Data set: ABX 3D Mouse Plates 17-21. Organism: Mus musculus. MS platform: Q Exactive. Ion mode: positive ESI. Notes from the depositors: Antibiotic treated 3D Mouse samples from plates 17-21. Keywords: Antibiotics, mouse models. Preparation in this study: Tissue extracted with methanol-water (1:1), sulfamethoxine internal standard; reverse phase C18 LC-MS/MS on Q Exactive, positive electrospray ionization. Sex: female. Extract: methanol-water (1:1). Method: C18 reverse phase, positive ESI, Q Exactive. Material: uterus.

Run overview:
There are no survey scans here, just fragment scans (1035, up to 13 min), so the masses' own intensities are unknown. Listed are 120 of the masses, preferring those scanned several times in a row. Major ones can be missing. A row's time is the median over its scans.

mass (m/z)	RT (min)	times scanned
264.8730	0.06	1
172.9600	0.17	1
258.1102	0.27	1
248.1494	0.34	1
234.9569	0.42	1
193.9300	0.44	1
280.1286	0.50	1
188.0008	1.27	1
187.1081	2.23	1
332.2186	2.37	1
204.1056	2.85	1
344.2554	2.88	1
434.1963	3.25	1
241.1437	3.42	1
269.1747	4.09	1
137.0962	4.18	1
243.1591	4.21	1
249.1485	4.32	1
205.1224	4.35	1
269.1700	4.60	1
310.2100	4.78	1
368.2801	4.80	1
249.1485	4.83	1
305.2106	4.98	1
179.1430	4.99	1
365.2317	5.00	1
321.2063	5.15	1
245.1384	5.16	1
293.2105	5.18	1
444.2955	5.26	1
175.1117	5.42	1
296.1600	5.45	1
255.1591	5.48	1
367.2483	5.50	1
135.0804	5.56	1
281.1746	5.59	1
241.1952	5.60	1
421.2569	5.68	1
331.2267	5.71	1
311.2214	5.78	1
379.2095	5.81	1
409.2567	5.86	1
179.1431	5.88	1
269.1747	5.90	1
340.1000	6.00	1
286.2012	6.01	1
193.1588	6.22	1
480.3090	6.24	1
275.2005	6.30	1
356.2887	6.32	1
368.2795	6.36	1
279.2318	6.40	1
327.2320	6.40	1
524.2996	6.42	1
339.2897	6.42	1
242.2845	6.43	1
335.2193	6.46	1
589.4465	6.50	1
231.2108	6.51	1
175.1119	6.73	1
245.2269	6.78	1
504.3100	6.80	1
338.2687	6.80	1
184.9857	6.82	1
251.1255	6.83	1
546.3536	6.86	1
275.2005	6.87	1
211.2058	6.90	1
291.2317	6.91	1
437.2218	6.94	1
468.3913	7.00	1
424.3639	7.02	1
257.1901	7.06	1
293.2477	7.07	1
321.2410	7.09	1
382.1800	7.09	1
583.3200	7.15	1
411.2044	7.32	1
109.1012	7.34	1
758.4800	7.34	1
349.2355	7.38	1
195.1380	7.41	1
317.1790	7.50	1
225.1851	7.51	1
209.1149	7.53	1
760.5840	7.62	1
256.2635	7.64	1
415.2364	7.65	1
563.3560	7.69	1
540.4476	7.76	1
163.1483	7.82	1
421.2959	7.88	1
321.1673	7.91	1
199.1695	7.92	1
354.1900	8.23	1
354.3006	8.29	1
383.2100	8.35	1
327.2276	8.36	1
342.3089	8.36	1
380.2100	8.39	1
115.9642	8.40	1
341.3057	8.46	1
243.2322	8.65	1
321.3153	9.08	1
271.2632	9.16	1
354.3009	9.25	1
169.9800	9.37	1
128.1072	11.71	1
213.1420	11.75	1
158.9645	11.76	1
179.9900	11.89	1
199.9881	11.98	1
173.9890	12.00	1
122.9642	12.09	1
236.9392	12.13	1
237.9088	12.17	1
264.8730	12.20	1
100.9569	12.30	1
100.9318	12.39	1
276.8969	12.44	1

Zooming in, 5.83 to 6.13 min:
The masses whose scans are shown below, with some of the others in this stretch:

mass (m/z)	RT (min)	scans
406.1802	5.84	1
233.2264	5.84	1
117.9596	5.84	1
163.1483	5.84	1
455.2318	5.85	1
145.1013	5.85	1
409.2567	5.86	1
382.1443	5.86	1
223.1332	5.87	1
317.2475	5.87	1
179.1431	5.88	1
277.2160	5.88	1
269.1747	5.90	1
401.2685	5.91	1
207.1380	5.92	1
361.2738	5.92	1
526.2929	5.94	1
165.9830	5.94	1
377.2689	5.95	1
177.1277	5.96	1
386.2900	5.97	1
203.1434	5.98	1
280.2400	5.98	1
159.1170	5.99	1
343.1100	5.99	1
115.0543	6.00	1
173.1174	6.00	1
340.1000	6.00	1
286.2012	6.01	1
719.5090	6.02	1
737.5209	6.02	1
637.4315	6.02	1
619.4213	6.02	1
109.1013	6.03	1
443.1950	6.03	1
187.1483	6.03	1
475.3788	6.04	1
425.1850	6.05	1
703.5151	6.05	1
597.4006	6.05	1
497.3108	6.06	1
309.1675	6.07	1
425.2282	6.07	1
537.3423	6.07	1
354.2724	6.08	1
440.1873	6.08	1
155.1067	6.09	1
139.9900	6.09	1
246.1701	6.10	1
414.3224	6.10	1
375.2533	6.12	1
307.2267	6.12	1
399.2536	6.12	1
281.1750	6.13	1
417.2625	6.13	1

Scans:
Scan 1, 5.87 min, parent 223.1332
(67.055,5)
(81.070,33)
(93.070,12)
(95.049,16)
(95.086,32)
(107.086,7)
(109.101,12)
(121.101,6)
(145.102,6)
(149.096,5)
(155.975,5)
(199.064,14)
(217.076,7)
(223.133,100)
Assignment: Ion formula C13H19O3+; adduct and structure open. Confidence 1.00.
Structure candidates for C13H18O3 [M+H]+, most likely first: 9-(furan-2-yl)non-8-enoic acid, O=C(O)CCCCCCC=Cc1ccco1, p=7%; none of these, p=93%
Peaks: 67.055 C5H7+ (loss of C8H12O3); 81.070 C6H9+ (loss of C7H10O3); 93.070 C7H9+ (loss of C6H10O3); 95.049 C6H7O+ (loss of C7H12O2); 95.086 C7H11+ (loss of C6H8O3); 107.086 C8H11+ (loss of C5H8O3); 109.101 C8H13+ (loss of C5H6O3); 121.101 C9H13+ (loss of C4H6O3); 145.102 C11H13+ (loss of C2H6O3); 149.096 C10H13O+ (loss of C3H6O2); 223.133 C13H19O3+ (precursor)

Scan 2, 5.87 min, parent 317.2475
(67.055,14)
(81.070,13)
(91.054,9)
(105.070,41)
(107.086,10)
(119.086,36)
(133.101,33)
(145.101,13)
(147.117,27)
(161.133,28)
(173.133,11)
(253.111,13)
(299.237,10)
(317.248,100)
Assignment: Ion formula C21H33O2+; adduct and structure open. Confidence 0.98.
Peaks: 67.055 C5H7+; 81.070 C6H9+; 91.054 C7H7+; 105.070 C8H9+; 107.086 C8H11+; 119.086 C9H11+ (loss of C12H22O2); 133.101 C10H13+ (loss of C11H20O2); 145.101 C11H13+ (loss of C10H20O2); 147.117 C11H15+ (loss of C10H18O2); 161.133 C12H17+ (loss of C9H16O2); 173.133 C13H17+ (loss of C8H16O2); 299.237 C21H31O+ (loss of H2O); 317.248 C21H33O2+ (precursor)

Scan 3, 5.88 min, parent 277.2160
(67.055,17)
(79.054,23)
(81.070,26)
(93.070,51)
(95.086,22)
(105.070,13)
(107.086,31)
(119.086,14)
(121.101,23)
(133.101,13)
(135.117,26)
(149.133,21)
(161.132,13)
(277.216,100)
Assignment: Ion formula C18H29O2+; adduct and structure open. Confidence 1.00.
Peaks: 67.055 C5H7+; 79.054 C6H7+ (loss of C12H22O2); 81.070 C6H9+ (loss of C12H20O2); 93.070 C7H9+ (loss of C11H20O2); 95.086 C7H11+ (loss of C11H18O2); 105.070 C8H9+ (loss of C10H20O2); 107.086 C8H11+ (loss of C10H18O2); 119.086 C9H11+ (loss of C9H18O2); 121.101 C9H13+ (loss of C9H16O2); 133.101 C10H13+ (loss of C8H16O2); 135.117 C10H15+ (loss of C8H14O2); 149.133 C11H17+ (loss of C7H12O2); 161.132 C12H17+ (loss of C6H12O2); 277.216 C18H29O2+ (precursor)

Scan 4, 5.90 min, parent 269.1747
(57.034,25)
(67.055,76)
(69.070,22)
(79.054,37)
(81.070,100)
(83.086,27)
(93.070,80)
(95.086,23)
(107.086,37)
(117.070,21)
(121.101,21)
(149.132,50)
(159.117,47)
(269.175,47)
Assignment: Ion formula C15H25O4+; adduct and structure open. Confidence 1.00.
Peaks: 57.034 C3H5O+; 67.055 C5H7+; 69.070 C5H9+; 79.054 C6H7+ (loss of C9H18O4); 81.070 C6H9+ (loss of C9H16O4); 83.086 C6H11+ (loss of C9H14O4); 93.070 C7H9+ (loss of C8H16O4); 95.086 C7H11+ (loss of C8H14O4); 107.086 C8H11+ (loss of C7H14O4); 117.070 C9H9+; 121.101 C9H13+ (loss of C6H12O4); 149.132 C11H17+ (loss of C4H8O4); 159.117 C12H15+; 269.175 C15H25O4+ (precursor)

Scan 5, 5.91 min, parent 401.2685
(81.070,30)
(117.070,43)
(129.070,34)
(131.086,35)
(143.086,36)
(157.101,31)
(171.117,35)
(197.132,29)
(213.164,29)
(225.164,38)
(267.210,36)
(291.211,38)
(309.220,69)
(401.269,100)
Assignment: Ion formula C25H37O4+; adduct and structure open. Confidence 1.00.
Peaks: 81.070 C6H9+; 117.070 C9H9+; 129.070 C10H9+; 131.086 C10H11+; 143.086 C11H11+; 157.101 C12H13+; 171.117 C13H15+; 197.132 C15H17+; 213.164 C16H21+ (loss of C9H16O4); 225.164 C17H21+ (loss of C8H16O4); 267.210 C20H27+ (loss of C5H10O4); 291.211 C22H27+; 401.269 C25H37O4+ (precursor)

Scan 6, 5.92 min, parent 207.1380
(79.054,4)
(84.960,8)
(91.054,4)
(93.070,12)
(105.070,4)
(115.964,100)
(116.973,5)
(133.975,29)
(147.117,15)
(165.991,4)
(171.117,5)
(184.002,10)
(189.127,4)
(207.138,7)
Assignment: Ion formula probably C13H19O2+. Much of the strong signal is not assigned to this ion.

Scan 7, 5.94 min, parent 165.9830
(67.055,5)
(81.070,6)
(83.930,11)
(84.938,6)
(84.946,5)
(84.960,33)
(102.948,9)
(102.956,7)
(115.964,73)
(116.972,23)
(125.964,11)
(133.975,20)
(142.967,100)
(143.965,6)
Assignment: Reads as inorganic or metal-containing ion. Confidence 0.80.

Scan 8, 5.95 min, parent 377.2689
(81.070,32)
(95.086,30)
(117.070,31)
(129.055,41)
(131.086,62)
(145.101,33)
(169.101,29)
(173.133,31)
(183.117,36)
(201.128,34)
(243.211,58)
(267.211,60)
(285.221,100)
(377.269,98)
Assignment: Ion formula C23H37O4+; adduct and structure open. Confidence 0.99.
Peaks: 81.070 C6H9+; 95.086 C7H11+; 117.070 C9H9+; 129.055 C6H9O3+; 131.086 C10H11+; 145.101 C11H13+; 169.101 C13H13+; 173.133 C13H17+; 183.117 C14H15+; 201.128 C14H17O+ (loss of C9H20O3); 243.211 C18H27+ (loss of C5H10O4); 267.211 C20H27+; 285.221 C20H29O+ (loss of C3H8O3); 377.269 C23H37O4+ (precursor)

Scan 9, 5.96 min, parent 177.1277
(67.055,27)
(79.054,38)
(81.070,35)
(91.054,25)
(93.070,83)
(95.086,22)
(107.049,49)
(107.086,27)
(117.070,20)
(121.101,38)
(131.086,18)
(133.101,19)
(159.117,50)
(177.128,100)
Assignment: Ion formula C12H17O+; adduct and structure open. Confidence 1.00.
Peaks: 67.055 C5H7+ (loss of C7H10O); 79.054 C6H7+ (loss of C6H10O); 81.070 C6H9+ (loss of C6H8O); 91.054 C7H7+ (loss of C5H10O); 93.070 C7H9+ (loss of C5H8O); 95.086 C7H11+ (loss of C5H6O); 107.049 C7H7O+ (loss of C5H10); 107.086 C8H11+ (loss of C4H6O); 117.070 C9H9+ (loss of C3H8O); 121.101 C9H13+ (loss of C3H4O); 131.086 C10H11+ (loss of C2H6O); 133.101 C10H13+ (loss of C2H4O); 159.117 C12H15+ (loss of H2O); 177.128 C12H17O+ (precursor)

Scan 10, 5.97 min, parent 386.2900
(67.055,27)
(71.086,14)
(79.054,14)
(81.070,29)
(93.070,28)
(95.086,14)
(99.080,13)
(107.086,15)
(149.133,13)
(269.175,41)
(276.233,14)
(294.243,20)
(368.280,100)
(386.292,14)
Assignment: Ion C21H40NO5+, likely [M+H]+ of C21H39NO5; structure open. Confidence 0.83.
Peaks: 67.055 C5H7+; 71.086 C5H11+; 79.054 C6H7+; 81.070 C6H9+; 93.070 C7H9+; 95.086 C7H11+; 99.080 C6H11O+; 107.086 C8H11+; 149.133 C11H17+; 269.175 C15H25O4+ (loss of C6H15NO); 276.233 C18H30NO+; 294.243 C18H32NO2+ (loss of C3H8O3); 368.280 C21H38NO4+ (loss of H2O); 386.292 C21H40NO5+ (precursor)

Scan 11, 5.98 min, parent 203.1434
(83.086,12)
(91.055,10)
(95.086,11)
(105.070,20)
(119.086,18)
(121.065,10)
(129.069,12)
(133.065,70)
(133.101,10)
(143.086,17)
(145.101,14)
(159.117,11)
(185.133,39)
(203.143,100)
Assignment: Ion formula C14H19O+; adduct and structure open. Confidence 1.00.
Peaks: 83.086 C6H11+ (loss of C8H8O); 91.055 C7H7+ (loss of C7H12O); 95.086 C7H11+ (loss of C7H8O); 105.070 C8H9+ (loss of C6H10O); 119.086 C9H11+ (loss of C5H8O); 121.065 C8H9O+ (loss of C6H10); 129.069 C10H9+ (loss of C4H10O); 133.065 C9H9O+ (loss of C5H10); 133.101 C10H13+ (loss of C4H6O); 143.086 C11H11+ (loss of C3H8O); 145.101 C11H13+ (loss of C3H6O); 159.117 C12H15+ (loss of C2H4O); 185.133 C14H17+ (loss of H2O); 203.143 C14H19O+ (precursor)

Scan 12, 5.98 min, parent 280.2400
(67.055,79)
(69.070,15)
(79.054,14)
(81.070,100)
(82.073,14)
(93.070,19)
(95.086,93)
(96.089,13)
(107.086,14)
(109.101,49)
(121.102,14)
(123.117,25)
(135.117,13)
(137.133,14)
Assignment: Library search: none. No formula scored well. Fragments with one fitting formula: 137.133 C10H17+, 135.117 C10H15+, 123.117 C9H15+, 121.102 C9H13+, 109.101 C8H13+, 107.086 C8H11+, 95.086 C7H11+, 93.070 C7H9+, 81.070 C6H9+, 79.054 C6H7+, 69.070 C5H9+, 67.055 C5H7+.

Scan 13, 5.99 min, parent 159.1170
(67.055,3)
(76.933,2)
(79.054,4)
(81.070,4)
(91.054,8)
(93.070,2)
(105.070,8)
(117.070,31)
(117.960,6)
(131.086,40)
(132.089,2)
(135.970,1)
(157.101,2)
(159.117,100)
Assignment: Ion formula C12H15+; adduct and structure open. Confidence 1.00.
Peaks: 67.055 C5H7+ (loss of C7H8); 79.054 C6H7+ (loss of C6H8); 81.070 C6H9+ (loss of C6H6); 91.054 C7H7+ (loss of C5H8); 93.070 C7H9+ (loss of C5H6); 105.070 C8H9+ (loss of C4H6); 117.070 C9H9+ (loss of C3H6); 131.086 C10H11+ (loss of C2H4); 159.117 C12H15+ (precursor)

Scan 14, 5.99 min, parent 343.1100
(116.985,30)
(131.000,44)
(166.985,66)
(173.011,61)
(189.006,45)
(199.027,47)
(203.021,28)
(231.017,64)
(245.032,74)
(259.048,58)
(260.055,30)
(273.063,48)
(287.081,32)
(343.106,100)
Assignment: Likely calcium adduct ion: CaC17H21NO4+. Confidence 0.88.

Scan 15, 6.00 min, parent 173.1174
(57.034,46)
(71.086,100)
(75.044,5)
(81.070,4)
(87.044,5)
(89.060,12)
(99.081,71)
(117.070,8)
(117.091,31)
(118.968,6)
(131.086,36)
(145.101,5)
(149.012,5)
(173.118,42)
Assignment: Ion formula C9H17O3+; adduct and structure open. Confidence 1.00.
Peaks: 57.034 C3H5O+ (loss of C6H12O2); 71.086 C5H11+ (loss of C4H6O3); 75.044 C3H7O2+ (loss of C6H10O); 81.070 C6H9+ (loss of C3H8O3); 87.044 C4H7O2+ (loss of C5H10O); 89.060 C4H9O2+ (loss of C5H8O); 99.081 C6H11O+ (loss of C3H6O2); 117.091 C6H13O2+ (loss of C3H4O); 173.118 C9H17O3+ (precursor)

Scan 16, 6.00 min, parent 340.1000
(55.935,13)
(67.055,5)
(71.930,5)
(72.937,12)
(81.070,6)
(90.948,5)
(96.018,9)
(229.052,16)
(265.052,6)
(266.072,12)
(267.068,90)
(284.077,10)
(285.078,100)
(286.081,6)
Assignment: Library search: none. No formula scored well. Fragments with one fitting formula: 81.070 C6H9+, 67.055 C5H7+.

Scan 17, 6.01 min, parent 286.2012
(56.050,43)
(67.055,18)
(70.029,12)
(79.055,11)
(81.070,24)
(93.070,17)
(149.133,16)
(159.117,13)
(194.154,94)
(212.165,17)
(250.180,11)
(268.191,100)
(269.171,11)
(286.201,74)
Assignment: Ion formula C15H28NO4+; adduct and structure open. Confidence 0.99.
Peaks: 56.050 C3H6N+; 67.055 C5H7+; 70.029 C3H4NO+; 79.055 C6H7+; 81.070 C6H9+; 93.070 C7H9+ (loss of C8H19NO4); 149.133 C11H17+ (loss of C4H11NO4); 159.117 C12H15+; 194.154 C12H20NO+ (loss of C3H8O3); 212.165 C12H22NO2+ (loss of C3H6O2); 250.180 C15H24NO2+ (loss of 2 H2O); 268.191 C15H26NO3+ (loss of H2O); 286.201 C15H28NO4+ (precursor)

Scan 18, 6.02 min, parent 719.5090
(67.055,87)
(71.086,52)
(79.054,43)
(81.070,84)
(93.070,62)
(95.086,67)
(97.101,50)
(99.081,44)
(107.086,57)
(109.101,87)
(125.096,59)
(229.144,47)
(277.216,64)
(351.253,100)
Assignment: Ion formula C42H71O9+; adduct and structure open. Another ion of the same compound would help confirm this. Confidence 0.90.
Peaks: 67.055 C5H7+; 71.086 C5H11+; 79.054 C6H7+; 81.070 C6H9+; 93.070 C7H9+; 95.086 C7H11+; 97.101 C7H13+; 99.081 C6H11O+; 107.086 C8H11+; 109.101 C8H13+; 125.096 C8H13O+; 229.144 C12H21O4+; 277.216 C18H29O2+; 351.253 C21H35O4+

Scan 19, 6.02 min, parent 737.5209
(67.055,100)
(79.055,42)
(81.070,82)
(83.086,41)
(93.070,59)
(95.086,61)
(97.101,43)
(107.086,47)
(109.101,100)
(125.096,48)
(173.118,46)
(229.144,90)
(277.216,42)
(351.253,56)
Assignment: Ion formula C42H73O10+; adduct and structure open. Confidence 0.93.
Peaks: 67.055 C5H7+; 79.055 C6H7+; 81.070 C6H9+; 83.086 C6H11+; 93.070 C7H9+; 95.086 C7H11+; 97.101 C7H13+; 107.086 C8H11+; 109.101 C8H13+; 125.096 C8H13O+; 173.118 C9H17O3+; 229.144 C12H21O4+; 277.216 C18H29O2+; 351.253 C21H35O4+

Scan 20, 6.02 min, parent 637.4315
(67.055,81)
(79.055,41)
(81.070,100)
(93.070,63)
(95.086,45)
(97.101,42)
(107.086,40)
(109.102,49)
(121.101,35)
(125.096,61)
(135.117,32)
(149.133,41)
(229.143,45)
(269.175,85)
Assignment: Ion formula probably C36H61O9+. Another ion of the same compound would help confirm this. Confidence 0.88.
Peaks: 67.055 C5H7+; 79.055 C6H7+; 81.070 C6H9+; 93.070 C7H9+; 95.086 C7H11+; 97.101 C7H13+; 107.086 C8H11+; 109.102 C8H13+; 121.101 C9H13+; 125.096 C8H13O+; 135.117 C10H15+; 149.133 C11H17+; 229.143 C12H21O4+; 269.175 C15H25O4+

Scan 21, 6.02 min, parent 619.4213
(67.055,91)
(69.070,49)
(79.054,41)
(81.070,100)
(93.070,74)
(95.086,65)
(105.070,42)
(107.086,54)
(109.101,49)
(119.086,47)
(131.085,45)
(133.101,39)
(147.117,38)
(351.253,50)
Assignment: Ion formula C36H59O8+; adduct and structure open. Confidence 0.92.
Peaks: 67.055 C5H7+; 69.070 C5H9+; 79.054 C6H7+; 81.070 C6H9+; 93.070 C7H9+; 95.086 C7H11+; 105.070 C8H9+; 107.086 C8H11+; 109.101 C8H13+; 119.086 C9H11+; 131.085 C10H11+; 133.101 C10H13+; 147.117 C11H15+; 351.253 C21H35O4+

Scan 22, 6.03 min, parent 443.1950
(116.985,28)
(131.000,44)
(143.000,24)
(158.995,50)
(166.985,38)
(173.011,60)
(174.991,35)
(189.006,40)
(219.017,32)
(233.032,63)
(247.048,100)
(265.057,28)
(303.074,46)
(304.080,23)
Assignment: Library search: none. No formula scored well.

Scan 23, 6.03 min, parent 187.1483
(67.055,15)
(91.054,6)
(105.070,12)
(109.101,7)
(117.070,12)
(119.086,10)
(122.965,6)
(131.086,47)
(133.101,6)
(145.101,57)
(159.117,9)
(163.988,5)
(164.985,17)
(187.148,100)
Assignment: Ion formula C14H19+; adduct and structure open. This scan alone may not settle the call. Confidence 0.97.
Peaks: 67.055 C5H7+ (loss of C9H12); 91.054 C7H7+ (loss of C7H12); 105.070 C8H9+ (loss of C6H10); 109.101 C8H13+ (loss of C6H6); 117.070 C9H9+ (loss of C5H10); 119.086 C9H11+ (loss of C5H8); 131.086 C10H11+ (loss of C4H8); 133.101 C10H13+ (loss of C4H6); 145.101 C11H13+ (loss of C3H6); 159.117 C12H15+ (loss of C2H4); 187.148 C14H19+ (precursor)

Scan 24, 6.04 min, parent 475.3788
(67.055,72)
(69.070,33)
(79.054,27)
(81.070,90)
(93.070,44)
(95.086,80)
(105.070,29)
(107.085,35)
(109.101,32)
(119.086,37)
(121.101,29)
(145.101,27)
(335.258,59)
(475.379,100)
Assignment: Ion formula C30H51O4+; adduct and structure open. Confidence 0.99. Class: Glycerolipids.
Peaks: 67.055 C5H7+; 69.070 C5H9+; 79.054 C6H7+; 81.070 C6H9+; 93.070 C7H9+; 95.086 C7H11+; 105.070 C8H9+; 107.085 C8H11+; 109.101 C8H13+; 119.086 C9H11+; 121.101 C9H13+; 145.101 C11H13+; 335.258 C21H35O3+ (loss of C9H16O); 475.379 C30H51O4+ (precursor)

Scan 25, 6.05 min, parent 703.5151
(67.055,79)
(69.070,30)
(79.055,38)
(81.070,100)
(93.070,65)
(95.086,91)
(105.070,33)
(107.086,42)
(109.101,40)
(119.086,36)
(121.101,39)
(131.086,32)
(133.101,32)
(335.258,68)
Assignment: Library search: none. Candidate ion formulas, none certain: C42H71O8+ 0.88. If right, neutral C42H70O8, [M+H]+. Assuming C42H71O8+: fragment formulas: 335.258 C21H35O3+, 133.101 C10H13+, 131.086 C10H11+, 121.101 C9H13+, 119.086 C9H11+, 109.101 C8H13+, 107.086 C8H11+, 105.070 C8H9+, 95.086 C7H11+, 93.070 C7H9+, 81.070 C6H9+, 79.055 C6H7+, 69.070 C5H9+, 67.055 C5H7+.

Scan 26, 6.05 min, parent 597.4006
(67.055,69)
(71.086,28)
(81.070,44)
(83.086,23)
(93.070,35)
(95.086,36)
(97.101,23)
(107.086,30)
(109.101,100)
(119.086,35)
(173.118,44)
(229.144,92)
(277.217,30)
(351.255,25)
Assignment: Ion formula C33H57O9+; adduct and structure open. Confidence 0.92.
Peaks: 67.055 C5H7+; 71.086 C5H11+; 81.070 C6H9+; 83.086 C6H11+; 93.070 C7H9+; 95.086 C7H11+; 97.101 C7H13+; 107.086 C8H11+; 109.101 C8H13+; 119.086 C9H11+; 173.118 C9H17O3+; 229.144 C12H21O4+; 277.217 C18H29O2+; 351.255 C21H35O4+

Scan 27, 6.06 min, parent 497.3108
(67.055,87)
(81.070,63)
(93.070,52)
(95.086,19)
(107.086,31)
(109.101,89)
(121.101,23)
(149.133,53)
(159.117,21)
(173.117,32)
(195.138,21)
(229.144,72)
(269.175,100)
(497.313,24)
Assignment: Ion formula probably C27H45O8+. Confidence 0.53.
Peaks: 67.055 C5H7+; 81.070 C6H9+; 93.070 C7H9+; 95.086 C7H11+; 107.086 C8H11+; 109.101 C8H13+; 121.101 C9H13+; 149.133 C11H17+; 159.117 C12H15+; 173.117 C9H17O3+; 195.138 C12H19O2+; 229.144 C12H21O4+; 269.175 C15H25O4+; 497.313 C27H45O8+ (precursor)

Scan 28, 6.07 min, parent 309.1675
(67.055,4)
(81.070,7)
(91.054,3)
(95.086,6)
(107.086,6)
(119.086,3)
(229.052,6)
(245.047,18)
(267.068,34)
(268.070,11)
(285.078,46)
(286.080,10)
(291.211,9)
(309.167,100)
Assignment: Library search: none. No formula scored well. Fragments with one fitting formula: 119.086 C9H11+, 107.086 C8H11+, 95.086 C7H11+, 91.054 C7H7+, 81.070 C6H9+, 67.055 C5H7+.

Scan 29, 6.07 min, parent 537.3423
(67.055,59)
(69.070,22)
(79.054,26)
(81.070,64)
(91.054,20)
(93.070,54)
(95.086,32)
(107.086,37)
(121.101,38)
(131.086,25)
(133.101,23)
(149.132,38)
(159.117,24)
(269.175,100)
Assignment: Ion formula probably C30H49O8+. Confidence 0.86.
Peaks: 67.055 C5H7+; 69.070 C5H9+; 79.054 C6H7+; 81.070 C6H9+; 91.054 C7H7+; 93.070 C7H9+; 95.086 C7H11+; 107.086 C8H11+; 121.101 C9H13+; 131.086 C10H11+; 133.101 C10H13+; 149.132 C11H17+; 159.117 C12H15+; 269.175 C15H25O4+

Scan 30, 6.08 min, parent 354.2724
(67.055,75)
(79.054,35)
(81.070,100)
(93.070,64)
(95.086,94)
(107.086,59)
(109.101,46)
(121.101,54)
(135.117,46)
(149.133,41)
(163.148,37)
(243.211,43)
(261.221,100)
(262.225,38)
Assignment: Ion formula probably C21H37O4+. The selected precursor is its M+1 isotope peak. Confidence 0.84.

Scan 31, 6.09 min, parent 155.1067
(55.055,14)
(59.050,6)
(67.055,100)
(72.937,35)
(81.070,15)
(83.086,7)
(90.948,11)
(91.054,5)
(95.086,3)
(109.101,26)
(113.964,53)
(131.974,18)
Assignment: Ion C9H15O2+, likely [M+H]+ of C9H14O2; structure open. Confidence 0.92.
Peaks: 55.055 C4H7+ (loss of C5H8O2); 59.050 C3H7O+ (loss of C6H8O); 67.055 C5H7+ (loss of C4H8O2); 81.070 C6H9+ (loss of C3H6O2); 83.086 C6H11+ (loss of C3H4O2); 91.054 C7H7+; 109.101 C8H13+ (loss of CH2O2)

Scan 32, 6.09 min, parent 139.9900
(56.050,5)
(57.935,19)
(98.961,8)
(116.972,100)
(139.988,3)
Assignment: Reads as inorganic or metal-containing ion. Confidence 0.80.

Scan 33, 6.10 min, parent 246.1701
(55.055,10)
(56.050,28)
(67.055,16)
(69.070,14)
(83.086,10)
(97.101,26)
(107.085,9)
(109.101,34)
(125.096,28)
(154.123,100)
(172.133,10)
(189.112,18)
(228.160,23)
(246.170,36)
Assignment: Ion formula C12H24NO4+; adduct and structure open. Confidence 1.00.
Peaks: 55.055 C4H7+ (loss of C8H17NO4); 56.050 C3H6N+ (loss of C9H18O4); 67.055 C5H7+ (loss of C7H17NO4); 69.070 C5H9+ (loss of C7H15NO4); 83.086 C6H11+ (loss of C6H13NO4); 97.101 C7H13+ (loss of C5H11NO4); 107.085 C8H11+; 109.101 C8H13+ (loss of C4H11NO4); 125.096 C8H13O+ (loss of C4H11NO3); 154.123 C9H16NO+ (loss of C3H8O3); 172.133 C9H18NO2+ (loss of C3H6O2); 189.112 C9H17O4+ (loss of C3H7N); 228.160 C12H22NO3+ (loss of H2O); 246.170 C12H24NO4+ (precursor)

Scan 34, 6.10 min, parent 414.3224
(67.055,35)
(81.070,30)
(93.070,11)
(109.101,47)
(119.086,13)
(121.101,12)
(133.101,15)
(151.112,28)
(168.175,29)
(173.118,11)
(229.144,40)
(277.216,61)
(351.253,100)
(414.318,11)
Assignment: Ion formula probably C23H44NO5+. This scan alone may not settle the call. Confidence 0.82.
Peaks: 67.055 C5H7+; 81.070 C6H9+; 93.070 C7H9+; 109.101 C8H13+; 119.086 C9H11+; 121.101 C9H13+; 133.101 C10H13+; 151.112 C10H15O+; 168.175 C11H22N+; 173.118 C9H17O3+; 229.144 C12H21O4+ (loss of C11H23NO); 351.253 C21H35O4+; 414.318 C23H44NO5+ (precursor)

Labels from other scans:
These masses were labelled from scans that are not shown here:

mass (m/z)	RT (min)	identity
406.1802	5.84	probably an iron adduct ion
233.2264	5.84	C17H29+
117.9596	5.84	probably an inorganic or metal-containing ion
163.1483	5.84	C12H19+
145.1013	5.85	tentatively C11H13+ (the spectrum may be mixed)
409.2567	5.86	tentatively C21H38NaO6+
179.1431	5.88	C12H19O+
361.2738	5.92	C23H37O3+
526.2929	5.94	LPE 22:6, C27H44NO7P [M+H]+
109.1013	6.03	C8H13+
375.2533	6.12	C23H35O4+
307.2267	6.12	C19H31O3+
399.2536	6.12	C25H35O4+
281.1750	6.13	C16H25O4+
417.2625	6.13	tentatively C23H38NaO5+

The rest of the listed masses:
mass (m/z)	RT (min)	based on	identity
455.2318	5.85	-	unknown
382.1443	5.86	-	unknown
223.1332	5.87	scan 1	C13H19O3+
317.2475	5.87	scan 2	C21H33O2+
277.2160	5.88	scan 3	C18H29O2+
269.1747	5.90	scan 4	C15H25O4+
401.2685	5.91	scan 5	C25H37O4+
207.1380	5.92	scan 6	tentatively C13H19O2+ (the spectrum may be mixed)
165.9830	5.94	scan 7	probably an inorganic or metal-containing ion
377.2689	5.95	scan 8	C23H37O4+
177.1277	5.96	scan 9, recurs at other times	C12H17O+ (perhaps background, or a peak's tail)
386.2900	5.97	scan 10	probably C21H39NO5 [M+H]+
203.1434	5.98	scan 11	C14H19O+
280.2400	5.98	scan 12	unknown
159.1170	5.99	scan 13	C12H15+
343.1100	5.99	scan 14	probably a calcium adduct ion
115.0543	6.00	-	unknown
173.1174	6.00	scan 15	C9H17O3+
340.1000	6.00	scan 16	unknown
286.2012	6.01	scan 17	C15H28NO4+
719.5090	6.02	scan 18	probably C42H71O9+
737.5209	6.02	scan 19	C42H73O10+
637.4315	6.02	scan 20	tentatively C36H61O9+
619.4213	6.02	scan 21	C36H59O8+
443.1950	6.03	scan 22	unknown
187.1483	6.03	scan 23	probably C14H19+
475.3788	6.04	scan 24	C30H51O4+
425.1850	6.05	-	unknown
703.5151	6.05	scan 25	unknown
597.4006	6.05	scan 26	C33H57O9+
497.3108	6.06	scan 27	tentatively C27H45O8+
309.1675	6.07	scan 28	unknown
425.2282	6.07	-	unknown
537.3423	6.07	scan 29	tentatively C30H49O8+
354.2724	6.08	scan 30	perhaps an isotope peak of C21H37O4+
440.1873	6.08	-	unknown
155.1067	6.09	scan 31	probably C9H14O2 [M+H]+
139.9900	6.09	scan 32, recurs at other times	probably an inorganic or metal-containing ion (perhaps background, or a peak's tail)
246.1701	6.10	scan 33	C12H24NO4+
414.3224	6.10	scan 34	tentatively C23H44NO5+